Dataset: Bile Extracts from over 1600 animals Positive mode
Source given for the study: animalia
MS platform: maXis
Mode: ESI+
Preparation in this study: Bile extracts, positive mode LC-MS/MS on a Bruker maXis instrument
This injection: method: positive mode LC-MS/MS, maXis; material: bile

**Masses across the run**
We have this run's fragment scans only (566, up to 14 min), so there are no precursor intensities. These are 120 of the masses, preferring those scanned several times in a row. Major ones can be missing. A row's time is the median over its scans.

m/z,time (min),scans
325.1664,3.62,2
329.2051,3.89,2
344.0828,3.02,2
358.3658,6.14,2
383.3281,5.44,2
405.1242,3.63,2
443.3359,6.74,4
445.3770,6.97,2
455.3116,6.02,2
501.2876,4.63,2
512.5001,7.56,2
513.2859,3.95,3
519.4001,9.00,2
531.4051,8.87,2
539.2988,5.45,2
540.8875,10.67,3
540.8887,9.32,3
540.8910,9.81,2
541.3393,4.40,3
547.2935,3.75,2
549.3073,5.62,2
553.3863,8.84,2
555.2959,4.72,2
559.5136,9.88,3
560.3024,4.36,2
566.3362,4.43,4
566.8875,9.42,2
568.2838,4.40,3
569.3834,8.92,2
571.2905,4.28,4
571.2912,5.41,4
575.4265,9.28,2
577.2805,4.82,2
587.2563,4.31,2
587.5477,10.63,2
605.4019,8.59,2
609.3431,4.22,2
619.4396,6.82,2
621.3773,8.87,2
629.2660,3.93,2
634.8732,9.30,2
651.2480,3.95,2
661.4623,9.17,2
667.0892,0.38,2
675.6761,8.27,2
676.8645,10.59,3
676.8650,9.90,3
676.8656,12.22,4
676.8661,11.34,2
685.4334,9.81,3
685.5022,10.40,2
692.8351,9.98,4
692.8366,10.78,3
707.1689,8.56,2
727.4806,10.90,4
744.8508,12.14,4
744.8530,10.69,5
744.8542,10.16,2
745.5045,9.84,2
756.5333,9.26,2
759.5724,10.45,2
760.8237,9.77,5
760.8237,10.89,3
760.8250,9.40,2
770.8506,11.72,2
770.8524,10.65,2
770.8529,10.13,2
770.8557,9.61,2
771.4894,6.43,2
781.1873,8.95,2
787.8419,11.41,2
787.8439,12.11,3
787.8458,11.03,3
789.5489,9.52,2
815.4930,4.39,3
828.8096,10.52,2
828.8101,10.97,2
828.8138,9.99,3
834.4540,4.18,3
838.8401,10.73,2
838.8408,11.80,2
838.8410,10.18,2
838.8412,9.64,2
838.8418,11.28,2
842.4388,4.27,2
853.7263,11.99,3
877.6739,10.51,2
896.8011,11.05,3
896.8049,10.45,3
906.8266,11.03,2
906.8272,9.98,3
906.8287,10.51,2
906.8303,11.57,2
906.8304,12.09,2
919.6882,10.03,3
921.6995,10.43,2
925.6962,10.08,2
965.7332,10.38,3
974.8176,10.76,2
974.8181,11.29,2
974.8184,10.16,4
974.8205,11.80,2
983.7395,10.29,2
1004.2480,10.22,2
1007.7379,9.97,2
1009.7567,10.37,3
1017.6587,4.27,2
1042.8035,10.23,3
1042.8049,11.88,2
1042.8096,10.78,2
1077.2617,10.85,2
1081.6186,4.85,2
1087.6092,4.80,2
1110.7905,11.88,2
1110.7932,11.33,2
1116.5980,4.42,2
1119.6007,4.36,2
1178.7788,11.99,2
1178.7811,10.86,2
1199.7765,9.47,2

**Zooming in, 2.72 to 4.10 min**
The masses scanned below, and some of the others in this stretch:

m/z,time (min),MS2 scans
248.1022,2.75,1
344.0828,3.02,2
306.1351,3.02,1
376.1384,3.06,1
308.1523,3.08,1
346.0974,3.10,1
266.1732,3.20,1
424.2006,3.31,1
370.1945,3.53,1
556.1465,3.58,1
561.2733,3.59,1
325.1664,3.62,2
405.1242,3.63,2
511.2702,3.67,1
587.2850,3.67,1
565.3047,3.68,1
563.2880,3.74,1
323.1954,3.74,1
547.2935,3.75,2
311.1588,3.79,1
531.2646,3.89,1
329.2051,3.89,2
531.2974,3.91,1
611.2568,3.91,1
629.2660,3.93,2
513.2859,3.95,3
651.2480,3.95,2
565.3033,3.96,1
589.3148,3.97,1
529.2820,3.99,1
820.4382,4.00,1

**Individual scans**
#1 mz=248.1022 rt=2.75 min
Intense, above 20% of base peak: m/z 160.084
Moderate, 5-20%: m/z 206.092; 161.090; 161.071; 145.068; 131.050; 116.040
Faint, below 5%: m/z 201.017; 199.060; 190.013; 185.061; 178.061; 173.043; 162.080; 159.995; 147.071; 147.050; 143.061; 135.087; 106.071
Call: Best ion formula, uncertain: C12H14N3O3+.

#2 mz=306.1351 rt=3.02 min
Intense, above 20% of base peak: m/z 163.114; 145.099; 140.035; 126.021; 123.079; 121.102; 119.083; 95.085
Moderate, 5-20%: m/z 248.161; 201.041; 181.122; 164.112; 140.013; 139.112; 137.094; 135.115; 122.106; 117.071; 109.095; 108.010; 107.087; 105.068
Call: Fragments with one fitting formula: 121.102 C9H13+, 107.087 C8H11+. Ranked ion formulas (unconfirmed): C13H24NO5S+ 0.48. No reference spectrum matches.

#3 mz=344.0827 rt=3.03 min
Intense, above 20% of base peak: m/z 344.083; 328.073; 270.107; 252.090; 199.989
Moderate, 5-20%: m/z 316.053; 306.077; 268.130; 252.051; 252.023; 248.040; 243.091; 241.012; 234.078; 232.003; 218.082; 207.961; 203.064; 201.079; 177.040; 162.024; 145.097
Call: Neutral losses: C2H4 to 316.053, C2H8NO4P to 203.064. No formula scored well. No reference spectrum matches.

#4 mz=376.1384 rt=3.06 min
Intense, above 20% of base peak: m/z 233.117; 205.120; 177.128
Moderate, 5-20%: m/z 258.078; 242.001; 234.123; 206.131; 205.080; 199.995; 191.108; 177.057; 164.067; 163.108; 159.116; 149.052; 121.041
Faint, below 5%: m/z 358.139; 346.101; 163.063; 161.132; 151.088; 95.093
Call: Best ion formula, uncertain: C14H27NNaO7S+. Another ion of the same compound would help confirm this.
Peaks:
191.108 C12H15O2+
177.128 C12H17O+
177.057 C7H13O3S+
164.067 C7H11NNaO2+
163.108 C9H16NaO+
161.132 C12H17+
159.116 C12H15+

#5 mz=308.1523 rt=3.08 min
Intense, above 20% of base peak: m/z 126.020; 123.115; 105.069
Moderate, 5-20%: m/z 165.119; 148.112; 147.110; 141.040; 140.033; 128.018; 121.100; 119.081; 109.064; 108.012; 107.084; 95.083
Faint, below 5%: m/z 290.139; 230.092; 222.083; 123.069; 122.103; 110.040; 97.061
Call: Ion C13H26NO5S+, likely [M+H]+ of C13H25NO5S; structure open. Likely class: Fatty Acyls.
Peaks:
140.033 C6H6NO3+
126.020 C2H8NO3S+
121.100 C9H13+
109.064 C7H9O+
108.012 C2H6NO2S+
105.069 C8H9+

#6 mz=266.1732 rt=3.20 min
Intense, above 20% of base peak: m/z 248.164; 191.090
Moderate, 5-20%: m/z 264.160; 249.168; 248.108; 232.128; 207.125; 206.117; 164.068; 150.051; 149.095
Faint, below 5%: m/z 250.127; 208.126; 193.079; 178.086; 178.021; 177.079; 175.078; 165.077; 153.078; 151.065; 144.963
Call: Neutral losses: H2O to 248.164. Ranked ion formulas (unconfirmed): C15H24NO3+ 0.82. If right, neutral C15H23NO3, [M+H]+. If C15H24NO3+: assigned ions: 248.164 C15H22NO2+, 206.117 C12H16NO2+, 178.086 C10H12NO2+, 149.095 C10H13O+. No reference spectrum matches.

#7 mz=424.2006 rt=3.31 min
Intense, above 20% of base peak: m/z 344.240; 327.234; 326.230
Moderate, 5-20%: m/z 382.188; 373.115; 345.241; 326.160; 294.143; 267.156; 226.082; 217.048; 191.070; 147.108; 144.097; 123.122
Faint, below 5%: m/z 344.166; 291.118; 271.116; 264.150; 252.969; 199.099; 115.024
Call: Best ion formula, uncertain: C18H31N3NaO7+. Another ion of the same compound would help confirm this. Much of the strong signal is not assigned to this ion.

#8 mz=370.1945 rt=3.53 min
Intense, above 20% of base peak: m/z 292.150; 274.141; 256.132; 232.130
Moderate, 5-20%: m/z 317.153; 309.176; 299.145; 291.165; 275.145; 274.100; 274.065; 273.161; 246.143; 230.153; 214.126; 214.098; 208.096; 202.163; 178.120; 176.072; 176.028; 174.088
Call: Best ion formula, uncertain: C15H33NO7P+. This scan alone may not settle the call.
Peaks:
317.153 C15H26O5P+
274.141 C9H25NO6P+
273.161 C14H26O3P+
256.132 C9H23NO5P+

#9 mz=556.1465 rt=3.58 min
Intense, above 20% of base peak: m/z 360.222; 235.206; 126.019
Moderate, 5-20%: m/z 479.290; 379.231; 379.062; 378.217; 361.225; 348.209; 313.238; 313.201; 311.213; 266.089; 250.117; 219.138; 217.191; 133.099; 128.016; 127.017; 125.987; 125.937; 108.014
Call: Fragments with one fitting formula: 126.019 C5H4NO3+. No formula scored well. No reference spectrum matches.

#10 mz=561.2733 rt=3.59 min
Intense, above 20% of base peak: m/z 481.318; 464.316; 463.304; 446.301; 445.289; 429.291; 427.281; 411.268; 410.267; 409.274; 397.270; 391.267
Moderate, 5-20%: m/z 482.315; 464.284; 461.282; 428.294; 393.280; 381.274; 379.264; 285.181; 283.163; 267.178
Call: Neutral losses: SO3 to 481.318. No formula scored well. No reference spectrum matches.

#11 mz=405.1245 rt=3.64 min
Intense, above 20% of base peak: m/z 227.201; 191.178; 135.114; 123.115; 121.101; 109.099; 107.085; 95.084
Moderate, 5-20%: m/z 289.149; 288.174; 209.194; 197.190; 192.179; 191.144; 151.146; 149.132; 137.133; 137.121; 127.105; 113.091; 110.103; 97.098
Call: Fragments with one fitting formula: 149.132 C11H17+, 137.133 C10H17+. No formula scored well. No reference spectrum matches.

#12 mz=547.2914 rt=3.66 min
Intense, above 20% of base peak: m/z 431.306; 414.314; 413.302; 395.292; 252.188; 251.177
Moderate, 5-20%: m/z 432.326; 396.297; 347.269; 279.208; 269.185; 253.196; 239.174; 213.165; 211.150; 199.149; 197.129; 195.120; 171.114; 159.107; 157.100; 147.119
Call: The ion is C27H47O9S+. Likely class: Steroids and steroid derivatives.
Peaks:
279.208 C21H27+
251.177 C19H23+
211.150 C13H23S+
199.149 C15H19+
195.120 C12H19S+
157.100 C12H13+
147.119 C8H19S+

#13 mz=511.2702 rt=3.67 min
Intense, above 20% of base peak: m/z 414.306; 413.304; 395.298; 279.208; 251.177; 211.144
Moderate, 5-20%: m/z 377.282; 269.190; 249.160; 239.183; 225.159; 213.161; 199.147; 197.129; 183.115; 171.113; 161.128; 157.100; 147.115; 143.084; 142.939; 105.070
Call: Best ion formula, uncertain: C27H43O7S+.
Peaks:
413.304 C27H41O3+
395.298 C24H43O2S+
279.208 C21H27+
269.190 C19H25O+
251.177 C19H23+
239.183 C15H27S+
199.147 C15H19+
183.115 C14H15+
157.100 C12H13+
147.115 C11H15+
143.084 C11H11+
105.070 C8H9+

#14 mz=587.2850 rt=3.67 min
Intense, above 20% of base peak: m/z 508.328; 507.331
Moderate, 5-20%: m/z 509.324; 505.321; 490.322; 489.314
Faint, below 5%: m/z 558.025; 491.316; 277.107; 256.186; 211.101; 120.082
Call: Ion C27H48NaO10S+, likely [M+Na]+ of C27H48O10S; structure open. Likely class: Steroids and steroid derivatives.
Peaks:
507.331 C27H48NaO7+
489.314 C27H46NaO6+
Candidates for C27H48O10S [M+Na]+, with the chance of each:
CC(CO)CCCC(C)C1C(O)C(O)C2C1(C)CCC1C3(C)CCC(O)CC3C(OS(=O)(=O)O)C(O)C12O (0.08)
CC(C)C(O)CCC(C)C1CC(O)C2C1(C)CCC1C3(C)CCC(O)C(O)C3C(OS(=O)(=O)O)C(O)C12O (0.04)
none of these (0.88)

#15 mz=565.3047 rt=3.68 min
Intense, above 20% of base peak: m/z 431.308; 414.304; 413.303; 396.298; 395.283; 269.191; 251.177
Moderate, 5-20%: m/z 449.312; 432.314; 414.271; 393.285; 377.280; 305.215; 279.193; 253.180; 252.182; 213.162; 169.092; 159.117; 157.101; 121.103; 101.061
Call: Elutes with scan 14, and the two masses fit one molecule, C27H48O10S, as [M+Na]+ there and [M+H]+ here. That would make the ion C27H49O10S+.

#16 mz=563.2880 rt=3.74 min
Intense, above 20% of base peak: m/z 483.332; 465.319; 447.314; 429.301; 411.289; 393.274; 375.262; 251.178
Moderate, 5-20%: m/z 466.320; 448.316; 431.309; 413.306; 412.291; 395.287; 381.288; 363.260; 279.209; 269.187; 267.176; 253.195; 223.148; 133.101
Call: Best ion formula, uncertain: C36H39N2O4+. Another ion of the same compound would help confirm this. Much of the strong signal is not assigned to this ion.

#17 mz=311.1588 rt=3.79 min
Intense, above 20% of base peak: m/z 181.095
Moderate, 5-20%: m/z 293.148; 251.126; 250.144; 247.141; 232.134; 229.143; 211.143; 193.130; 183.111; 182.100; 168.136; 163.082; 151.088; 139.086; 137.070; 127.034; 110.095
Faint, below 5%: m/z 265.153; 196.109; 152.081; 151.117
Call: Neutral losses: H2O to 293.148. Ranked ion formulas (unconfirmed): C15H23N2O5+ 0.79. If right, neutral C15H22N2O5, [M+H]+. If C15H23N2O5+: fragments: 293.148 C15H21N2O4+, 265.153 C14H21N2O3+, 251.126 C14H19O4+, 250.144 C14H20NO3+, 232.134 C14H18NO2+, 229.143 C12H21O4+, 211.143 C11H19N2O2+, 183.111 C9H15N2O2+, 151.088 C8H11N2O+, 139.086 C7H11N2O+, 137.070 C7H9N2O+. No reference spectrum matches.

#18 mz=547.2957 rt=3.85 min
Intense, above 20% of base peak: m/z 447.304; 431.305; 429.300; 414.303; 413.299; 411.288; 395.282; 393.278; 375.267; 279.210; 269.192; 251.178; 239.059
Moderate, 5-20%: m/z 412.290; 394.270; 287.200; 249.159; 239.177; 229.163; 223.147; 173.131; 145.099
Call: The ion is C27H47O9S+. This scan alone may not settle the call. Much of the strong signal is not assigned to this ion.

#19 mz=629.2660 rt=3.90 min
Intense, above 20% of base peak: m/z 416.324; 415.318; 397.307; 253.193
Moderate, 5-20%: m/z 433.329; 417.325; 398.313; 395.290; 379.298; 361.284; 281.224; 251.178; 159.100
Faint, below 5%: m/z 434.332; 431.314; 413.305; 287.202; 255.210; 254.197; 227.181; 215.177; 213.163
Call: Best ion formula, uncertain: C27H49O12S2+. Much of the strong signal is not assigned to this ion.

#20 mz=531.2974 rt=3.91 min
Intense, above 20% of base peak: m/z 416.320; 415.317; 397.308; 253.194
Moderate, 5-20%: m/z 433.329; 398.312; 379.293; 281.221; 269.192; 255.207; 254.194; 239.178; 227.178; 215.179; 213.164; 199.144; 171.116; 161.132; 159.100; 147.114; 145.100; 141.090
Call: The ion is C27H47O8S+. This scan alone may not settle the call. Much of the strong signal is not assigned to this ion.

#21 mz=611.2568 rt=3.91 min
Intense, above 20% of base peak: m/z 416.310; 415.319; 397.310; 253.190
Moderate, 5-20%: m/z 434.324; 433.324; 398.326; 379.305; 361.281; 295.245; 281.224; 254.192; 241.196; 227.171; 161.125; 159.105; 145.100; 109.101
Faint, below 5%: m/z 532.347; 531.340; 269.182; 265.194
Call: Best ion formula, uncertain: C29H48KO9S+. Another ion of the same compound would help confirm this.
Peaks:
415.319 C27H43O3+
295.245 C19H35S+
241.196 C18H25+
145.100 C11H13+
109.101 C8H13+

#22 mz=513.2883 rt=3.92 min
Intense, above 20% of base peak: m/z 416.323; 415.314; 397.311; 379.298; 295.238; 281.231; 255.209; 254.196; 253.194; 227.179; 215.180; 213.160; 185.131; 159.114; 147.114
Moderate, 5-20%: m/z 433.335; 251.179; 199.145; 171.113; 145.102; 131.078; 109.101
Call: The ion is C27H45O7S+. This scan alone may not settle the call.
Peaks:
397.311 C24H45O2S+
281.231 C18H33S+
255.209 C19H27+
253.194 C19H25+
251.179 C19H23+
227.179 C17H23+
215.180 C16H23+
185.131 C14H17+
145.102 C11H13+
109.101 C8H13+

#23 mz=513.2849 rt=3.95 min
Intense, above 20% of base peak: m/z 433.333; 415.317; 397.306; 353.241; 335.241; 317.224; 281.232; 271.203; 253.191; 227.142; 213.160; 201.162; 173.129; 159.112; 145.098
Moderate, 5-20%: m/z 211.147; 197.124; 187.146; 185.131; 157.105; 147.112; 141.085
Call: The ion is C27H45O7S+. This scan alone may not settle the call. Much of the strong signal is not assigned to this ion.

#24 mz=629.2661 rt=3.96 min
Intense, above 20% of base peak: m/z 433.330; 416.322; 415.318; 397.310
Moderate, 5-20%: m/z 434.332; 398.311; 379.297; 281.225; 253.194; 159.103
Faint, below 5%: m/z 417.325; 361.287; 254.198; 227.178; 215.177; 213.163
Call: Best ion formula, uncertain: C27H49O12S2+. Much of the strong signal is not assigned to this ion.

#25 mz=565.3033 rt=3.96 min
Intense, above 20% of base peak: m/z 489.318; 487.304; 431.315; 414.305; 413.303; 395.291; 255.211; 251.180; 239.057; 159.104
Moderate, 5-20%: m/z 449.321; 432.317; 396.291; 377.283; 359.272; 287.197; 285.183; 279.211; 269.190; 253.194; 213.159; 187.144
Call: Best ion formula, uncertain: C27H49O10S+. Another ion of the same compound would help confirm this. Much of the strong signal is not assigned to this ion.

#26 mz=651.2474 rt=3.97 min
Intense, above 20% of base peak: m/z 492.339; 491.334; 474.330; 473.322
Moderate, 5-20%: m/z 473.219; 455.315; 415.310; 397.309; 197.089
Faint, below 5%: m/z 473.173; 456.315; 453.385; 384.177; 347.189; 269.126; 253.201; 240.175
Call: Best ion formula, uncertain: C34H36N4NaO8+. Another ion of the same compound would help confirm this. Much of the strong signal is not assigned to this ion.

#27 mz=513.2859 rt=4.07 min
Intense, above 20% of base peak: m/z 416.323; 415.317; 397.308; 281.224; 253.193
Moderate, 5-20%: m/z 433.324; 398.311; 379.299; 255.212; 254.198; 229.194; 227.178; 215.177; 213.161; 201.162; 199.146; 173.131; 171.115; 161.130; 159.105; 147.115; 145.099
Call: Tentatively 5beta-scymnol sulfate, CC(CCC(O)C(CO)COS(=O)(=O)O)C1CCC2C3C(O)CC4CC(O)CCC4(C)C3CC(O)C12C or a related isomer (C27H48O9S, [M+H-2H2O]+). Likely class: Steroids and steroid derivatives.
Peaks:
415.317 C27H43O3+
379.299 C24H43OS+
281.224 C21H29+
253.193 C19H25+
229.194 C17H25+
227.178 C17H23+
201.162 C15H21+
199.146 C15H19+
173.131 C13H17+
171.115 C13H15+
147.115 C11H15+
Candidates for C27H48O9S [M+H-2H2O]+, with the chance of each:
5beta-scymnol sulfate, CC(CCC(O)C(CO)COS(=O)(=O)O)C1CCC2C3C(O)CC4CC(O)CCC4(C)C3CC(O)C12C (0.39)
none of these (0.61)

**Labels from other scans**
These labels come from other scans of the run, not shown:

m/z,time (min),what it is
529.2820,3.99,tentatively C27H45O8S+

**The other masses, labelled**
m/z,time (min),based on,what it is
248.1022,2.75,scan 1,tentatively C12H14N3O3+
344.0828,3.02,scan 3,unknown
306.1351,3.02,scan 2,unknown
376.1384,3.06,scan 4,tentatively C14H27NNaO7S+
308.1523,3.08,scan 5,probably C13H25NO5S [M+H]+
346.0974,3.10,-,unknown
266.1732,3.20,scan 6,unknown
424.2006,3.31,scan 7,tentatively C18H31N3NaO7+ (the spectrum may be mixed)
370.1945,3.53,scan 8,tentatively C15H33NO7P+
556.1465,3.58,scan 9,unknown
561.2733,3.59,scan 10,unknown
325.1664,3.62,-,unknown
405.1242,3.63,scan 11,unknown
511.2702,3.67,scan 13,tentatively C27H43O7S+
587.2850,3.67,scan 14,probably C27H48O10S [M+Na]+
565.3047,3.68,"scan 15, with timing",probably [M+H]+ of the molecule that gives 587.2850 (C27H48O10S)
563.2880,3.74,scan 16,tentatively C36H39N2O4+ (the spectrum may be mixed)
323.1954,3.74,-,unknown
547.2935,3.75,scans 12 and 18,C27H47O9S+
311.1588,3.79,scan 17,unknown
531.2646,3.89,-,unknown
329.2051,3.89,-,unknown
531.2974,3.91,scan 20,probably C27H47O8S+ (the spectrum may be mixed)
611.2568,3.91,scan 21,tentatively C29H48KO9S+
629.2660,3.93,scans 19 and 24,tentatively C27H49O12S2+ (the spectrum may be mixed)
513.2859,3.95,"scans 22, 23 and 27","tentatively 5beta-scymnol sulfate or an isomer, C27H48O9S [M+H-2H2O]+"
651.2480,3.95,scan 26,tentatively C34H36N4NaO8+ (the spectrum may be mixed)
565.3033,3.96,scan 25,tentatively C27H49O10S+ (the spectrum may be mixed)
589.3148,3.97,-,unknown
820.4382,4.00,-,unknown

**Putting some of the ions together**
- At 3.67 min, 2 masses probably come from one molecule, C27H48O10S: 587.2850 [M+Na]+ and 565.3047 [M+H]+.